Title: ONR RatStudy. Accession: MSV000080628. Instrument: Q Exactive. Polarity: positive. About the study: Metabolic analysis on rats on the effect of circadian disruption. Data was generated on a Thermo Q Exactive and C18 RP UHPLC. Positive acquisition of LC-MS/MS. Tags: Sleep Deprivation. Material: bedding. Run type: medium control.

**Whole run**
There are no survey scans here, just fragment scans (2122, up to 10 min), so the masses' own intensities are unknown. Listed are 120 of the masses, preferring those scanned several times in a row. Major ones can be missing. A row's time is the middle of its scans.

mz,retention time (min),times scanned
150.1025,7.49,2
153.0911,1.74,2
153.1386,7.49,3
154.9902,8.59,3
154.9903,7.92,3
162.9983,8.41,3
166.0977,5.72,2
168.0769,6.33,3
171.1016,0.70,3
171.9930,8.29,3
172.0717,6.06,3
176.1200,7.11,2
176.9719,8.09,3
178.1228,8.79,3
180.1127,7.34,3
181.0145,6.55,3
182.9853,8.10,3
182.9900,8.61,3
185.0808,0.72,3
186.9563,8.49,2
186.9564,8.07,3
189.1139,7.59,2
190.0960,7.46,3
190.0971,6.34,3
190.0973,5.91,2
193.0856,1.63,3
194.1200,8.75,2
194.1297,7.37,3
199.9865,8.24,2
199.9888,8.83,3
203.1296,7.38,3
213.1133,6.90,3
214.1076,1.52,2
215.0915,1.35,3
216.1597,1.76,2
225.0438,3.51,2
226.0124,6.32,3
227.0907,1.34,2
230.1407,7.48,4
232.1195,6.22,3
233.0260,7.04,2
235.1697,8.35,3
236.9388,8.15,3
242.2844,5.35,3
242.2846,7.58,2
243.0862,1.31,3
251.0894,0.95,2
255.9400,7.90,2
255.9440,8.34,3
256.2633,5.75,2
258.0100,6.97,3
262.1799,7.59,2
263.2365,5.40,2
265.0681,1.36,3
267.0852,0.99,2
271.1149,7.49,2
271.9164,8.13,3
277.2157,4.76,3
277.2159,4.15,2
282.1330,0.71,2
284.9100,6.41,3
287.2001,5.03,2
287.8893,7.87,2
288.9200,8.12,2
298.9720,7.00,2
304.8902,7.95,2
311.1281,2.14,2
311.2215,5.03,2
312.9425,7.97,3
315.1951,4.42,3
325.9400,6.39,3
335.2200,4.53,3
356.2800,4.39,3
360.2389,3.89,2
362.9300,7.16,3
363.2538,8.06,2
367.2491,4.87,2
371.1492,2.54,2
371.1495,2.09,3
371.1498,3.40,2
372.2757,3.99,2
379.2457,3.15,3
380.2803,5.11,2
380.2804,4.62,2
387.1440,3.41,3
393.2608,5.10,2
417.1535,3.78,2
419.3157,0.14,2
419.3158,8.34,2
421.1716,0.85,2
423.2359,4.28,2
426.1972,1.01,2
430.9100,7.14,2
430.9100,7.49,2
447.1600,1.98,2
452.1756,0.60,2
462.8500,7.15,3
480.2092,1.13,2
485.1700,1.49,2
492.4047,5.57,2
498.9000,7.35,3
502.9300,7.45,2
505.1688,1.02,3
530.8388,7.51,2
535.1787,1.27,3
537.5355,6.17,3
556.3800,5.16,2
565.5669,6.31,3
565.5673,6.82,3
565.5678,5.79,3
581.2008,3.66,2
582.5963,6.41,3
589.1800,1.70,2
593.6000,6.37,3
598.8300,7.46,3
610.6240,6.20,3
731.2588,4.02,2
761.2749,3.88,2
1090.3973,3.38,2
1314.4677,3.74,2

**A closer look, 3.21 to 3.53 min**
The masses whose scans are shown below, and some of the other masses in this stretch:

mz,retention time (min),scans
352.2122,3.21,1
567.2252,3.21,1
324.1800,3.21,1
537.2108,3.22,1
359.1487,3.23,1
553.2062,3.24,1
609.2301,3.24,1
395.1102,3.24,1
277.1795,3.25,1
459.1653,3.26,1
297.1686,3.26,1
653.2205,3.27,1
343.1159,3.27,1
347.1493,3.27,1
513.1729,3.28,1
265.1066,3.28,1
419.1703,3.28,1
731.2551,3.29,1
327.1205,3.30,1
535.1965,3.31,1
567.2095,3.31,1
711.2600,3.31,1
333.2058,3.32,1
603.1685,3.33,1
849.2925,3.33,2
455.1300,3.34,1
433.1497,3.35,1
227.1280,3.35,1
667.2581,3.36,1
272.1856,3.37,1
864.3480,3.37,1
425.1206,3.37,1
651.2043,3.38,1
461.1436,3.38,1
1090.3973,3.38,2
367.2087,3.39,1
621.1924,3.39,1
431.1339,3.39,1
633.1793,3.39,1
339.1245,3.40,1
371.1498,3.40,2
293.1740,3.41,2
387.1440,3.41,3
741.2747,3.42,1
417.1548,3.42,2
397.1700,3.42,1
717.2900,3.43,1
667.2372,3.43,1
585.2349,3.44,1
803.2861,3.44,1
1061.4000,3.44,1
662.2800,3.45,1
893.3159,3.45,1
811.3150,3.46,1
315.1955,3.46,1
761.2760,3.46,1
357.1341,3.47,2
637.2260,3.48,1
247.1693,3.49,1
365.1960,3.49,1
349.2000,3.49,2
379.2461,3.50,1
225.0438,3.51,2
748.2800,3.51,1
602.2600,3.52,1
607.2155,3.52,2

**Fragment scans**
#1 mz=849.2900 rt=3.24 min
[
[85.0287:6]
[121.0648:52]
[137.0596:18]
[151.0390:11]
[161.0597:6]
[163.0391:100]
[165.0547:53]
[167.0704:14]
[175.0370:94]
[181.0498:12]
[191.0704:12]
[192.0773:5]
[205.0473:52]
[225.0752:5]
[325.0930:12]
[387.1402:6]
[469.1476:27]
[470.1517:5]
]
Likely formula C42H50O17 ([M+Na]+, ion C42H50NaO17+). This scan alone may not settle the call. Confidence 0.80.
Fragment ions:
- 325.0930 = C15H17O8+
- 225.0752 = C11H13O5+
- 205.0473 = C9H10NaO4+
- 191.0704 = C11H11O3+
- 181.0498 = C9H9O4+
- 175.0370 = C8H8NaO3+
- 167.0704 = C9H11O3+
- 165.0547 = C9H9O3+
- 163.0391 = C9H7O3+
- 161.0597 = C10H9O2+
- 151.0390 = C8H7O3+
- 137.0596 = C8H9O2+
- 121.0648 = C8H9O+
- 85.0287 = C4H5O2+

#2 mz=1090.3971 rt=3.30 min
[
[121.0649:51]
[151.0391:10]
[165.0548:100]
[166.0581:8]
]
Likely formula C48H64O27 ([M+NH4]+, ion C48H68NO27+). Confidence 0.92. Class: Saccharolipids.
Structure candidates for C48H64O27 [M+NH4]+, most likely first:
- Oleonuezhenide, CC=C1C(OC2OC(CO)C(O)C(O)C2O)OC=C(C(=O)OC)C1CC(=O)OCC1OC(OCCc2ccc(O)cc2)C(OC(=O)CC2C(C(=O)OC)=COC(OC3OC(CO)C(O)C(O)C3O)C2=CC)C(O)C1O: 0.14
- CC=C1C(OC2OC(CO)C(O)C(O)C2O)OC=C(C(=O)OC)C1CC(=O)OCC1OC(OCCc2ccc(O)cc2)C(O)C(O)C1OC(=O)CC1C(C(=O)OC)=COC(OC2OC(CO)C(O)C(O)C2O)C1=CC: 0.10
- CC=C1C(OC2OC(CO)C(O)C(O)C2O)OC=C(C(=O)OC)C1CC(=O)Oc1ccc(CCOC2OC(CCC(=O)OC3C(C(=O)OC)=COC(OC4OC(CO)C(O)C(O)C4O)C3=CC)C(O)C(O)C2O)cc1: 0.06
- CC=C1C(OC2OC(CO)C(O)C(O)C2O)OC=C(C(=O)OC)C1CC(=O)OCCc1ccc(OC2OC(COC(=O)CC3C(C(=O)OC)=COC(OC4OC(CO)C(O)C(O)C4O)C3=CC)C(O)C(O)C2O)cc1: 0.04
- CC=C1C(OC2OC(CO)C(O)C(O)C2O)OC=C(C(=O)OC)C1CC(=O)OC1C(O)C(CO)OC(OC2OC=C(C(=O)OC)C(CC(=O)OCC3OC(OCCc4ccc(O)cc4)C(O)C(O)C3O)C2=CC)C1O: 0.03
- other: 0.63
Fragment ions:
- 165.0548 = C9H9O3+
- 151.0391 = C8H7O3+
- 121.0649 = C8H9O+

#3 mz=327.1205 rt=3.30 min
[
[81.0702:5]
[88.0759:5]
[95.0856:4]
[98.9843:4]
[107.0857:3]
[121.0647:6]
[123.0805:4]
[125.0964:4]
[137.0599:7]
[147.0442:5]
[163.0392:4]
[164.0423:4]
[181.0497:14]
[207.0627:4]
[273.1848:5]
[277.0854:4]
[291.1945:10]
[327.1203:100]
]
Tentative composition C17H20NaO5+. Confidence 0.86.
Structure candidates for C17H20O5 [M+Na]+, most likely first:
- Oleocanthal, CC=C(C=O)C(CC=O)CC(=O)OCCc1ccc(O)cc1: 0.11
- other: 0.89
Fragment ions:
- 327.1203 = precursor
- 207.0627 = C9H12NaO4+
- 181.0497 = C9H9O4+
- 163.0392 = C9H7O3+
- 147.0442 = C9H7O2+
- 137.0599 = C8H9O2+
- 125.0964 = C8H13O+
- 123.0805 = C8H11O+
- 121.0647 = C8H9O+
- 107.0857 = C8H11+
- 95.0856 = C7H11+
- 81.0702 = C6H9+

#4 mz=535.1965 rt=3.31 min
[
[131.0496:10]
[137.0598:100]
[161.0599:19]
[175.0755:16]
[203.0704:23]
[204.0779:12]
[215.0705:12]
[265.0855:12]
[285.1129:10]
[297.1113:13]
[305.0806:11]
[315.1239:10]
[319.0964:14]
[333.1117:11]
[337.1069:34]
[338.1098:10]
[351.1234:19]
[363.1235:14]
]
Likely formula C30H30O9 ([M+H]+, ion C30H31O9+). Confidence 0.83.
Structure candidates for C30H30O9 [M+H]+, most likely first:
- COc1cc(C2Oc3c(OC)cc(C4Oc5c(OC)cc(C=CC=O)cc5C4CO)cc3C2CO)ccc1O: 0.43
- other: 0.57
Fragment ions:
- 363.1235 = C22H19O5+
- 351.1234 = C21H19O5+
- 337.1069 = C20H17O5+
- 333.1117 = C21H17O4+
- 319.0964 = C20H15O4+
- 315.1239 = C18H19O5+
- 305.0806 = C19H13O4+
- 297.1113 = C18H17O4+
- 285.1129 = C17H17O4+
- 265.0855 = C17H13O3+
- 215.0705 = C13H11O3+
- 204.0779 = C12H12O3+•
- 203.0704 = C12H11O3+
- 175.0755 = C11H11O2+
- 161.0599 = C10H9O2+
- 137.0598 = C8H9O2+
- 131.0496 = C9H7O+

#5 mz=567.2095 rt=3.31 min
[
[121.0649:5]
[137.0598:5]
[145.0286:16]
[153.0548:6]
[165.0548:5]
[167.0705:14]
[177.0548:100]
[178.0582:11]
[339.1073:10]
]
No confident formula. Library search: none. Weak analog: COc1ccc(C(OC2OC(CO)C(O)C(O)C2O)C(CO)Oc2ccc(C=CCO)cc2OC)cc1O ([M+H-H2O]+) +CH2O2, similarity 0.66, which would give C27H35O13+.

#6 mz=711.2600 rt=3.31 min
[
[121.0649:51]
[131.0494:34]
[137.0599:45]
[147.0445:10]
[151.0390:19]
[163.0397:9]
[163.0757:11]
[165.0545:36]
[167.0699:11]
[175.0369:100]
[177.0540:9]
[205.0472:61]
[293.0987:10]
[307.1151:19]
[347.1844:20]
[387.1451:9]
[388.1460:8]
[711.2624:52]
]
Likely formula C35H44O14 ([M+Na]+, ion C35H44NaO14+). Confidence 0.91.
Fragment ions:
- 711.2624 = precursor
- 387.1451 = C21H23O7+
- 307.1151 = C14H20NaO6+
- 293.0987 = C13H18NaO6+
- 205.0472 = C9H10NaO4+
- 177.0540 = C10H9O3+
- 175.0369 = C8H8NaO3+
- 167.0699 = C9H11O3+
- 165.0545 = C9H9O3+
- 163.0757 = C10H11O2+
- 163.0397 = C9H7O3+
- 151.0390 = C8H7O3+
- 147.0445 = C9H7O2+
- 137.0599 = C8H9O2+
- 131.0494 = C9H7O+
- 121.0649 = C8H9O+

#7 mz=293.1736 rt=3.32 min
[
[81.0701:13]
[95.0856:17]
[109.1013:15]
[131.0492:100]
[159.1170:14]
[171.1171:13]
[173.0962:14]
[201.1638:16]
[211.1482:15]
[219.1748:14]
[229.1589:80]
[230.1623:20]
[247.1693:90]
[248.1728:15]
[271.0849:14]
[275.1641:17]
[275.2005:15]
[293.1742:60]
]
Likely formula C17H24O4 ([M+H]+, ion C17H25O4+). Confidence 0.93.
Structure candidates for C17H24O4 [M+H]+, most likely first:
- Aquilarabietic acid K, CC1(C(=O)O)CCCC2(C)C3CCC(=O)CC3C(=O)CC12: 0.40
- CC1(C(=O)O)CCCC2(C)C1CCC13OC1C(=O)CCC23: 0.06
- CC1(C(=O)O)CCCC2(C)C1CCC1=CC(=O)CCC12O: 0.05
- other: 0.49
Fragment ions:
- 293.1742 = precursor
- 275.1641 = C17H23O3+ loss of H2O
- 247.1693 = C16H23O2+ loss of CH2O2
- 229.1589 = C16H21O+ loss of CH2O2 + H2O
- 219.1748 = C15H23O+ loss of C2H2O3
- 211.1482 = C16H19+
- 201.1638 = C15H21+ loss of C2H4O4
- 173.0962 = C12H13O+
- 171.1171 = C13H15+
- 159.1170 = C12H15+
- 131.0492 = C9H7O+
- 109.1013 = C8H13+
- 95.0856 = C7H11+
- 81.0701 = C6H9+

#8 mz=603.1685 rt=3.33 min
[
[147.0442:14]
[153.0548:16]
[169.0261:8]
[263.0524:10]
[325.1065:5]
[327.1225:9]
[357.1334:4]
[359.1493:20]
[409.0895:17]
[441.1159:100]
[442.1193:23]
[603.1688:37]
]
Likely formula C27H32O14 ([M+Na]+, ion C27H32NaO14+). Confidence 0.96.
Fragment ions:
- 603.1688 = precursor
- 441.1159 = C21H22NaO9+
- 409.0895 = C20H18NaO8+
- 359.1493 = C20H23O6+
- 357.1334 = C20H21O6+
- 263.0524 = C11H12NaO6+
- 169.0261 = C9H6NaO2+
- 153.0548 = C8H9O3+
- 147.0442 = C9H7O2+

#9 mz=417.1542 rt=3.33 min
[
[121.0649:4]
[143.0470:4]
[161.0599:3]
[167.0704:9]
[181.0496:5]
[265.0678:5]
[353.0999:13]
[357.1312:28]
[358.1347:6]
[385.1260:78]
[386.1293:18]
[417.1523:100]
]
Likely formula C20H26O8 ([M+Na]+, ion C20H26NaO8+). Confidence 0.95.
Fragment ions:
- 417.1523 = precursor
- 385.1260 = C19H22NaO7+ loss of CH4O
- 357.1312 = C18H22NaO6+ loss of C2H4O2
- 265.0678 = C11H14NaO6+
- 181.0496 = C9H9O4+
- 167.0704 = C9H11O3+
- 161.0599 = C10H9O2+
- 143.0470 = C8H8NaO+
- 121.0649 = C8H9O+

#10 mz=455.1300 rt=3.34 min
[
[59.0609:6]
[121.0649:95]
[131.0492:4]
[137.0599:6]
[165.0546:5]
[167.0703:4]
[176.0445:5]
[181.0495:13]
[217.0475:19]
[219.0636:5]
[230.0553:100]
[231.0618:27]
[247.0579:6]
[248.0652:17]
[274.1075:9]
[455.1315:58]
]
Likely formula C22H24O9 ([M+Na]+, ion C22H24NaO9+). This ion alone may not settle the call. Confidence 0.84.
Fragment ions:
- 455.1315 = precursor
- 248.0652 = C11H13NaO5+•
- 247.0579 = C11H12NaO5+
- 231.0618 = C11H12NaO4+
- 230.0553 = C11H11NaO4+•
- 219.0636 = C10H12NaO4+
- 217.0475 = C10H10NaO4+
- 181.0495 = C9H9O4+
- 167.0703 = C9H11O3+
- 165.0546 = C9H9O3+
- 137.0599 = C8H9O2+
- 131.0492 = C9H7O+
- 121.0649 = C8H9O+

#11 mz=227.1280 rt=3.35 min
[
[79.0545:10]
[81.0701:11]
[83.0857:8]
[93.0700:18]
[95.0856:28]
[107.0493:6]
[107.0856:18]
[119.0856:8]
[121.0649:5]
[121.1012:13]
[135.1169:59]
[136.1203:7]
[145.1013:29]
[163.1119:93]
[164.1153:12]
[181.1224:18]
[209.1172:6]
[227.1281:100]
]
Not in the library, but it fragments like Dodecanedioic acid (O=C(O)CCCCCCCCCCC(=O)O) offset by -4.0313 = -H4. That gives C12H18O4 ([M+H]+). The scaffold is a hypothesis.
Fragment ions:
- 227.1281 = precursor
- 209.1172 = C12H17O3+ loss of H2O
- 181.1224 = C11H17O2+ loss of CH2O2
- 163.1119 = C11H15O+ loss of CH2O2 + H2O
- 145.1013 = C11H13+
- 135.1169 = C10H15+ loss of C2H4O4
- 121.1012 = C9H13+
- 121.0649 = C8H9O+
- 119.0856 = C9H11+
- 107.0856 = C8H11+
- 107.0493 = C7H7O+
- 95.0856 = C7H11+
- 93.0700 = C7H9+
- 83.0857 = C6H11+
- 81.0701 = C6H9+
- 79.0545 = C6H7+

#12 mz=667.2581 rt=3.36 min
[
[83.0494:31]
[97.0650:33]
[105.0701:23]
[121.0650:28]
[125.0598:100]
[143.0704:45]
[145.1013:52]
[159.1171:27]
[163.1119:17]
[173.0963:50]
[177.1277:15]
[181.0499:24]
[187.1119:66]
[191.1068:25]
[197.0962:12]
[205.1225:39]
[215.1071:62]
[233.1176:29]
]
Tentative composition C32H43O15+. Confidence 0.70.
Fragment ions:
- 233.1176 = C14H17O3+
- 215.1071 = C14H15O2+
- 205.1225 = C13H17O2+
- 197.0962 = C14H13O+
- 191.1068 = C12H15O2+
- 187.1119 = C13H15O+
- 181.0499 = C9H9O4+
- 177.1277 = C12H17O+
- 173.0963 = C12H13O+
- 163.1119 = C11H15O+
- 159.1171 = C12H15+
- 145.1013 = C11H13+
- 143.0704 = C7H11O3+
- 125.0598 = C7H9O2+
- 121.0650 = C8H9O+
- 105.0701 = C8H9+
- 97.0650 = C6H9O+
- 83.0494 = C5H7O+

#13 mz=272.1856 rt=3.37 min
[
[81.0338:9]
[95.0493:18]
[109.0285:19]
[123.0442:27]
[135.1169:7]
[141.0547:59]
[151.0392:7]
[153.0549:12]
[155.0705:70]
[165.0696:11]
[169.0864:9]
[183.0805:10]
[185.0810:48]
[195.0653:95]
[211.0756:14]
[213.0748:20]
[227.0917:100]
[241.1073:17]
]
Tentative composition C14H26NO4+.

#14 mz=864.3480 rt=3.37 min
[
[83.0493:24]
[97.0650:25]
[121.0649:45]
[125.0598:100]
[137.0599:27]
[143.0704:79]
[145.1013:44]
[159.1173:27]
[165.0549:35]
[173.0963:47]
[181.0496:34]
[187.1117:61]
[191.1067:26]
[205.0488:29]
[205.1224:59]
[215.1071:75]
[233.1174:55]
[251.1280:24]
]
Small ions: 159.1173 C12H15+, 145.1013 C11H13+, 97.0650 C6H9O+, 83.0493 C5H7O+. No confident formula. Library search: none.

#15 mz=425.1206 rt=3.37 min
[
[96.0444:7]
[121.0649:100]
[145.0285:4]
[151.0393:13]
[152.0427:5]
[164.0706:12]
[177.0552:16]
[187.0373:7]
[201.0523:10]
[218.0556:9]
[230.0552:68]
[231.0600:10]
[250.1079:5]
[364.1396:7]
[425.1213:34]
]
No confident formula. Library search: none.

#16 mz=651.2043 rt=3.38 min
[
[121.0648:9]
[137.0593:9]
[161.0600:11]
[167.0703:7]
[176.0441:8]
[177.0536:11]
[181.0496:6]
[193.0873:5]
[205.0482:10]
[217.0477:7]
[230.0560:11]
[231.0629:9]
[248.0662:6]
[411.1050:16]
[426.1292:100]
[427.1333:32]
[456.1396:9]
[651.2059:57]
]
Likely formula C32H36O13 ([M+Na]+, ion C32H36NaO13+). Confidence 0.99.
Fragment ions:
- 651.2059 = precursor
- 411.1050 = C20H20NaO8+
- 231.0629 = C11H12NaO4+
- 230.0560 = C11H11NaO4+•
- 217.0477 = C10H10NaO4+
- 205.0482 = C9H10NaO4+
- 181.0496 = C9H9O4+
- 167.0703 = C9H11O3+
- 161.0600 = C10H9O2+
- 137.0593 = C8H9O2+
- 121.0648 = C8H9O+

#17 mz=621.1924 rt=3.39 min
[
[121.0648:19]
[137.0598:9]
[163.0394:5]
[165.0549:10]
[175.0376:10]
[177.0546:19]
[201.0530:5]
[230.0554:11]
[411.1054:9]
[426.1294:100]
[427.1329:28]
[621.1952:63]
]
Tentative formulas, best first: C31H34NaO12+, score 0.09. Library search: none.

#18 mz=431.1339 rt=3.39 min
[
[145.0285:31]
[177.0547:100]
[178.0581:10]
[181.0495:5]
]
Likely formula C22H22O9 ([M+H]+, ion C22H23O9+). Confidence 0.97.
Structure candidates for C22H22O9 [M+H]+, most likely first:
- COc1cc(C=CC(=O)OCC(CO)OC(=O)C=Cc2ccc(O)c(O)c2)ccc1O: 0.25
- COc1cc(C=CC(=O)OCC(O)COC(=O)C=Cc2ccc(O)c(O)c2)ccc1O (in silico): 0.09
- other: 0.66
Fragment ions:
- 181.0495 = C9H9O4+
- 177.0547 = C10H9O3+
- 145.0285 = C9H5O2+

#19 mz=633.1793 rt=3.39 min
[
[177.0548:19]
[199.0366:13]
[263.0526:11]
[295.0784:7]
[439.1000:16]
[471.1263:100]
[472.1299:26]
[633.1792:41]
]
Likely formula C28H34O15 ([M+Na]+, ion C28H34NaO15+). Confidence 0.99.
Structure candidates for C28H34O15 [M+Na]+, most likely first:
- COC(=O)CC1C(C(=O)OC)=COC(OC2OC(CO)C(O)C(O)C2O)C1=CCOC(=O)C=Cc1ccc(O)c(OC)c1 (in silico): 0.15
- other: 0.85
Fragment ions:
- 633.1792 = precursor
- 471.1263 = C22H24NaO10+
- 439.1000 = C21H20NaO9+
- 295.0784 = C12H16NaO7+
- 263.0526 = C11H12NaO6+
- 199.0366 = C10H8NaO3+
- 177.0548 = C10H9O3+

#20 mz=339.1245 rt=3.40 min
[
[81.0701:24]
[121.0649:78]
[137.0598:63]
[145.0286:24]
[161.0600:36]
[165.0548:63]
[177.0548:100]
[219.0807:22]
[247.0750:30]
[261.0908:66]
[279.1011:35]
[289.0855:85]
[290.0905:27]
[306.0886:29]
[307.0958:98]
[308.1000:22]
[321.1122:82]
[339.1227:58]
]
Composition C20H19O5+; not identified further. Confidence 1.00.
Fragment ions:
- 339.1227 = precursor
- 321.1122 = C20H17O4+ loss of H2O
- 307.0958 = C19H15O4+ loss of CH4O
- 306.0886 = C19H14O4+•
- 289.0855 = C19H13O3+
- 279.1011 = C18H15O3+ loss of C2H4O2
- 261.0908 = C18H13O2+ loss of C2H6O3
- 247.0750 = C17H11O2+ loss of C3H8O3
- 219.0807 = C16H11O+
- 177.0548 = C10H9O3+
- 165.0548 = C9H9O3+
- 161.0600 = C10H9O2+
- 145.0286 = C9H5O2+
- 137.0598 = C8H9O2+
- 121.0649 = C8H9O+
- 81.0701 = C6H9+

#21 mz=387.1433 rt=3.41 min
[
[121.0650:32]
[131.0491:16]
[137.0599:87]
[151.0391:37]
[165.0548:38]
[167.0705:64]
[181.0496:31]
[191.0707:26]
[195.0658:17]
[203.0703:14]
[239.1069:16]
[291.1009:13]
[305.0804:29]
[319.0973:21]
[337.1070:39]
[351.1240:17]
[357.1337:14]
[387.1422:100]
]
Probably not a sample metabolite as such: calcium adduct ion, CaC18H28O5Na+. Confidence 0.59.

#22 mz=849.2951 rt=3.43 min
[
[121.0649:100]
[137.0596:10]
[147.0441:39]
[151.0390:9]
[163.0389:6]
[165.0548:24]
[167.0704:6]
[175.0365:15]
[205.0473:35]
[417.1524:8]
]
Likely formula C42H50O17 ([M+Na]+, ion C42H50NaO17+). This scan alone may not settle the call. Confidence 0.73.
Fragment ions:
- 205.0473 = C9H10NaO4+
- 175.0365 = C8H8NaO3+
- 167.0704 = C9H11O3+
- 165.0548 = C9H9O3+
- 163.0389 = C9H7O3+
- 151.0390 = C8H7O3+
- 147.0441 = C9H7O2+
- 137.0596 = C8H9O2+
- 121.0649 = C8H9O+

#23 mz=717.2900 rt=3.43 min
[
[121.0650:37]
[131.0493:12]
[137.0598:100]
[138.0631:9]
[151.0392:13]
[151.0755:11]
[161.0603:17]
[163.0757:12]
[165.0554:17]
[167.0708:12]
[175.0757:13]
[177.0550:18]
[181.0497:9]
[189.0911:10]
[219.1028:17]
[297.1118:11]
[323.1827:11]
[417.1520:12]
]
Tentative composition C40H45O12+. Confidence 0.80.
Fragment ions:
- 297.1118 = C18H17O4+
- 219.1028 = C13H15O3+
- 189.0911 = C12H13O2+
- 181.0497 = C9H9O4+
- 177.0550 = C10H9O3+
- 175.0757 = C11H11O2+
- 167.0708 = C9H11O3+
- 165.0554 = C9H9O3+
- 163.0757 = C10H11O2+
- 161.0603 = C10H9O2+
- 151.0755 = C9H11O2+
- 151.0392 = C8H7O3+
- 137.0598 = C8H9O2+
- 131.0493 = C9H7O+
- 121.0650 = C8H9O+

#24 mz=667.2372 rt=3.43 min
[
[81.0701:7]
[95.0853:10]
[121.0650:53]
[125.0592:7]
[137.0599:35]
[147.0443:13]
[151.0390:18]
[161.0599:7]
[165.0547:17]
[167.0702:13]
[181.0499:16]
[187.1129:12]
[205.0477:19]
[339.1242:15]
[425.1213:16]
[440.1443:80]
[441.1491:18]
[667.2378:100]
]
Likely formula C33H40O13 ([M+Na]+, ion C33H40NaO13+). This ion alone may not settle the call. Confidence 0.93.
Fragment ions:
- 667.2378 = precursor
- 339.1242 = C20H19O5+
- 205.0477 = C9H10NaO4+
- 187.1129 = C13H15O+
- 181.0499 = C9H9O4+
- 167.0702 = C9H11O3+
- 165.0547 = C9H9O3+
- 161.0599 = C10H9O2+
- 151.0390 = C8H7O3+
- 147.0443 = C9H7O2+
- 137.0599 = C8H9O2+
- 125.0592 = C7H9O2+
- 121.0650 = C8H9O+
- 95.0853 = C7H11+
- 81.0701 = C6H9+

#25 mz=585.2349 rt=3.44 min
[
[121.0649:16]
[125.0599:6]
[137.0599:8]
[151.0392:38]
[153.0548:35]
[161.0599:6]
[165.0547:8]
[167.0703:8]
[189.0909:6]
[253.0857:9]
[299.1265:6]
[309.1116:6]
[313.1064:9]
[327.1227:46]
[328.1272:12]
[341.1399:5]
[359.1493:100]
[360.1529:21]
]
Likely formula C31H36O11 ([M+H]+, ion C31H37O11+). Confidence 0.85.
Structure candidates for C31H36O11 [M+H]+, most likely first:
- COc1cc(C(=O)C(CO)Oc2c(OC)cc(C3Oc4c(OC)cc(CCCO)cc4C3CO)cc2OC)ccc1O (in silico): 0.17
- COC1=CC2(C=C(OC)C1=O)C(CO)C(c1ccc(O)c(OC)c1)OC2C(CO)Oc1ccc(C=CCO)cc1OC: 0.03
- other: 0.80
Fragment ions:
- 359.1493 = C20H23O6+
- 341.1399 = C20H21O5+
- 327.1227 = C19H19O5+
- 313.1064 = C18H17O5+
- 309.1116 = C19H17O4+
- 299.1265 = C18H19O4+
- 253.0857 = C16H13O3+
- 189.0909 = C12H13O2+
- 167.0703 = C9H11O3+
- 165.0547 = C9H9O3+
- 161.0599 = C10H9O2+
- 153.0548 = C8H9O3+
- 151.0392 = C8H7O3+
- 137.0599 = C8H9O2+
- 125.0599 = C7H9O2+
- 121.0649 = C8H9O+

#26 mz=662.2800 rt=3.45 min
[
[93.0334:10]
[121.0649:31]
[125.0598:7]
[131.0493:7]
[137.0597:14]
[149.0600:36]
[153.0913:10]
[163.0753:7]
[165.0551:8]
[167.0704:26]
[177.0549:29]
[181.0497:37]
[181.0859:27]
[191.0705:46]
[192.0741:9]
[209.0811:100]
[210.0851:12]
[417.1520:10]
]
Comes out with scan 24, and together they fit one molecule, C33H40O13, as [M+Na]+ there and [M+NH4]+ here. So this ion is probably C33H44NO13+.
Fragment ions:
- 209.0811 = C11H13O4+
- 191.0705 = C11H11O3+
- 181.0859 = C10H13O3+
- 181.0497 = C9H9O4+
- 177.0549 = C10H9O3+
- 167.0704 = C9H11O3+
- 165.0551 = C9H9O3+
- 163.0753 = C10H11O2+
- 153.0913 = C9H13O2+
- 149.0600 = C9H9O2+
- 137.0597 = C8H9O2+
- 131.0493 = C9H7O+
- 125.0598 = C7H9O2+
- 121.0649 = C8H9O+
- 93.0334 = C6H5O+

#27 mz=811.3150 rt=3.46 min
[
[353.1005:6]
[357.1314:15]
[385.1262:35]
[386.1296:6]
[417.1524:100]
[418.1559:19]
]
Comes out with scan 9, and together they fit one molecule, C20H26O8, as [M+Na]+ there and [2M+Na]+ here. That would make the ion C40H52NaO16+.
Fragment ions:
- 357.1314 = C18H22NaO6+

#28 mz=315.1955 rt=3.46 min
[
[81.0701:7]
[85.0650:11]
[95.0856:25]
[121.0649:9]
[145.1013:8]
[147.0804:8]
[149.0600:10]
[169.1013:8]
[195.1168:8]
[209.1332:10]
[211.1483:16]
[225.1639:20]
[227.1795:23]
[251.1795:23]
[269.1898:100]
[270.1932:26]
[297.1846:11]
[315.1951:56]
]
Composition C20H27O3+; not identified further. Confidence 1.00.
Fragment ions:
- 315.1951 = precursor
- 297.1846 = C20H25O2+ loss of H2O
- 269.1898 = C19H25O+ loss of CH2O2
- 251.1795 = C19H23+ loss of CH2O2 + H2O
- 227.1795 = C17H23+ loss of C3H4O3
- 225.1639 = C17H21+ loss of C3H6O3
- 211.1483 = C16H19+
- 209.1332 = C16H17+
- 195.1168 = C15H15+
- 169.1013 = C13H13+
- 149.0600 = C9H9O2+
- 147.0804 = C10H11O+
- 145.1013 = C11H13+
- 121.0649 = C8H9O+
- 95.0856 = C7H11+
- 85.0650 = C5H9O+
- 81.0701 = C6H9+

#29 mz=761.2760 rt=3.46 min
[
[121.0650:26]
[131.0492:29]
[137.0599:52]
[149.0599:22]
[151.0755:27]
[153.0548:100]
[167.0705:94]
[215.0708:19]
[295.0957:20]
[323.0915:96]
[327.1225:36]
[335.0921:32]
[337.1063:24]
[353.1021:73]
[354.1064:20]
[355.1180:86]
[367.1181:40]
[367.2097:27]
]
Tentative composition C41H45O14+. Confidence 0.78.
Fragment ions:
- 367.2097 = C20H31O6+
- 367.1181 = C21H19O6+
- 355.1180 = C20H19O6+
- 353.1021 = C20H17O6+
- 337.1063 = C20H17O5+
- 335.0921 = C20H15O5+
- 327.1225 = C19H19O5+
- 323.0915 = C19H15O5+
- 295.0957 = C18H15O4+
- 215.0708 = C13H11O3+
- 167.0705 = C9H11O3+
- 153.0548 = C8H9O3+
- 151.0755 = C9H11O2+
- 149.0599 = C9H9O2+
- 137.0599 = C8H9O2+
- 131.0492 = C9H7O+
- 121.0650 = C8H9O+

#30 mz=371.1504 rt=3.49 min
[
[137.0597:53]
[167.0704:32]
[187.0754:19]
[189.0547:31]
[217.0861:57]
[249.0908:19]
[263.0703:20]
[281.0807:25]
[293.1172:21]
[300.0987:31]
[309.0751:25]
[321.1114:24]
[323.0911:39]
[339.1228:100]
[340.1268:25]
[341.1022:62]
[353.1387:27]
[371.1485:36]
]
Tentative composition C21H23O6+. Confidence 0.63.
Fragment ions:
- 371.1485 = precursor
- 353.1387 = C21H21O5+ loss of H2O
- 341.1022 = C19H17O6+ loss of C2H6
- 339.1228 = C20H19O5+ loss of CH4O
- 323.0911 = C19H15O5+
- 321.1114 = C20H17O4+
- 309.0751 = C18H13O5+
- 300.0987 = C17H16O5+•
- 293.1172 = C19H17O3+ loss of C2H6O3
- 281.0807 = C17H13O4+ loss of C4H10O2
- 249.0908 = C17H13O2+
- 217.0861 = C13H13O3+
- 189.0547 = C11H9O3+
- 187.0754 = C12H11O2+
- 167.0704 = C9H11O3+
- 137.0597 = C8H9O2+

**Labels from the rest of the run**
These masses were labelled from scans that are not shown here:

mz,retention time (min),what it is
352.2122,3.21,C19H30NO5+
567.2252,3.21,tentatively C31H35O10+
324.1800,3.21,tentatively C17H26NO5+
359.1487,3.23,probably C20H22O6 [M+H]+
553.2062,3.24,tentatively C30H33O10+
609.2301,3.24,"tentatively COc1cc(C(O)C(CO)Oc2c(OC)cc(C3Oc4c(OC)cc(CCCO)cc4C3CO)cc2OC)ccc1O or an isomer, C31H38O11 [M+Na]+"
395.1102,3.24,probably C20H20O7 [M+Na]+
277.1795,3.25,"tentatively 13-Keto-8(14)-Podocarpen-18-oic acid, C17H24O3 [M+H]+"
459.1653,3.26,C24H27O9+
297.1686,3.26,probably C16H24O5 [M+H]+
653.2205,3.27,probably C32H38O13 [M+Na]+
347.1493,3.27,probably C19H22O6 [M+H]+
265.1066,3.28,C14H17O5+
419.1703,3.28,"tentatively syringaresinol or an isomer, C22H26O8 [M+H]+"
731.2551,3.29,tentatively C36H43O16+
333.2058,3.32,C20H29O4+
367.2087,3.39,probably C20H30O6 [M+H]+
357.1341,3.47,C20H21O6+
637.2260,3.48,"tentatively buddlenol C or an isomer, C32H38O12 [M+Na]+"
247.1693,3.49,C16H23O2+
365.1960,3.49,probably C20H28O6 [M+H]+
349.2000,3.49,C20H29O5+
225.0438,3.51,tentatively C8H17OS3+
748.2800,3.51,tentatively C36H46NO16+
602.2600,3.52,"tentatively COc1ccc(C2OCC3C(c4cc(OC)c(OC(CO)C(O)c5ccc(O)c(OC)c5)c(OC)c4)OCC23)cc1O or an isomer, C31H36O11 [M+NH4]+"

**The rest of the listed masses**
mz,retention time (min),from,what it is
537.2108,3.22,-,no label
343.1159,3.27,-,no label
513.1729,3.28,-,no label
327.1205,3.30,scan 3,tentatively C17H20NaO5+
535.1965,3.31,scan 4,probably C30H30O9 [M+H]+
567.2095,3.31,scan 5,no label
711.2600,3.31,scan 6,probably C35H44O14 [M+Na]+
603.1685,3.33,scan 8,probably C27H32O14 [M+Na]+
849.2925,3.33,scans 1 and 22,probably C42H50O17 [M+Na]+
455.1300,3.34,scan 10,probably C22H24O9 [M+Na]+
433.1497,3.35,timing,probably [M+H]+ of the molecule that gives 455.1300 (C22H24O9)
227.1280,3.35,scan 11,probably C12H18O4 [M+H]+
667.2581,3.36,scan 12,tentatively C32H43O15+
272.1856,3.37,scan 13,tentatively C14H26NO4+
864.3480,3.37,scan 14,no label
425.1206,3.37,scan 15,no label
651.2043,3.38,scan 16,probably C32H36O13 [M+Na]+
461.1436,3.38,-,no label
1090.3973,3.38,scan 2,probably C48H64O27 [M+NH4]+
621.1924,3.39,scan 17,no label
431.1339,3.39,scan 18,probably C22H22O9 [M+H]+
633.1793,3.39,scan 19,probably C28H34O15 [M+Na]+
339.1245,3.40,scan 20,C20H19O5+
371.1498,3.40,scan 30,tentatively C21H23O6+
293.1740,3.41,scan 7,probably C17H24O4 [M+H]+
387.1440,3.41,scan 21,probably a calcium adduct ion
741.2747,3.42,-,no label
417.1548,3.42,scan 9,probably C20H26O8 [M+Na]+
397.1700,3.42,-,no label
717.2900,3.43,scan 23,tentatively C40H45O12+
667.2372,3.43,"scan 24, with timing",probably [M+Na]+ of the molecule that gives 662.2800 (C33H40O13)
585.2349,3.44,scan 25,probably C31H36O11 [M+H]+
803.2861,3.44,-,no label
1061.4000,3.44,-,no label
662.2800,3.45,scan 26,probably C33H40O13 [M+NH4]+
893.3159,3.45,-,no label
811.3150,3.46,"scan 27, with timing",probably [2M+Na]+ of the molecule that gives 417.1548 (C20H26O8)
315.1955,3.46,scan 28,C20H27O3+
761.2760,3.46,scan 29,tentatively C41H45O14+
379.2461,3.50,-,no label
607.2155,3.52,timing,probably [M+Na]+ of the molecule that gives 602.2600 (C31H36O11)

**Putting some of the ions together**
- At 3.34 min, 2 masses probably come from one molecule, C22H24O9: 455.1300 [M+Na]+ and 433.1497 [M+H]+.
- At 3.42 min, 2 masses probably come from one molecule, C20H26O8: 417.1548 [M+Na]+ and 811.3150 [2M+Na]+.
- At 3.45 min, 2 masses probably come from one molecule, C33H40O13: 662.2800 [M+NH4]+ and 667.2372 [M+Na]+.
- At 3.52 min, 2 masses probably come from one molecule, tentatively COc1ccc(C2OCC3C(c4cc(OC)c(OC(CO)C(O)c5ccc(O)c(OC)c5)c(OC)c4)OCC23)cc1O or an isomer (C31H36O11): 602.2600 [M+NH4]+ and 607.2155 [M+Na]+.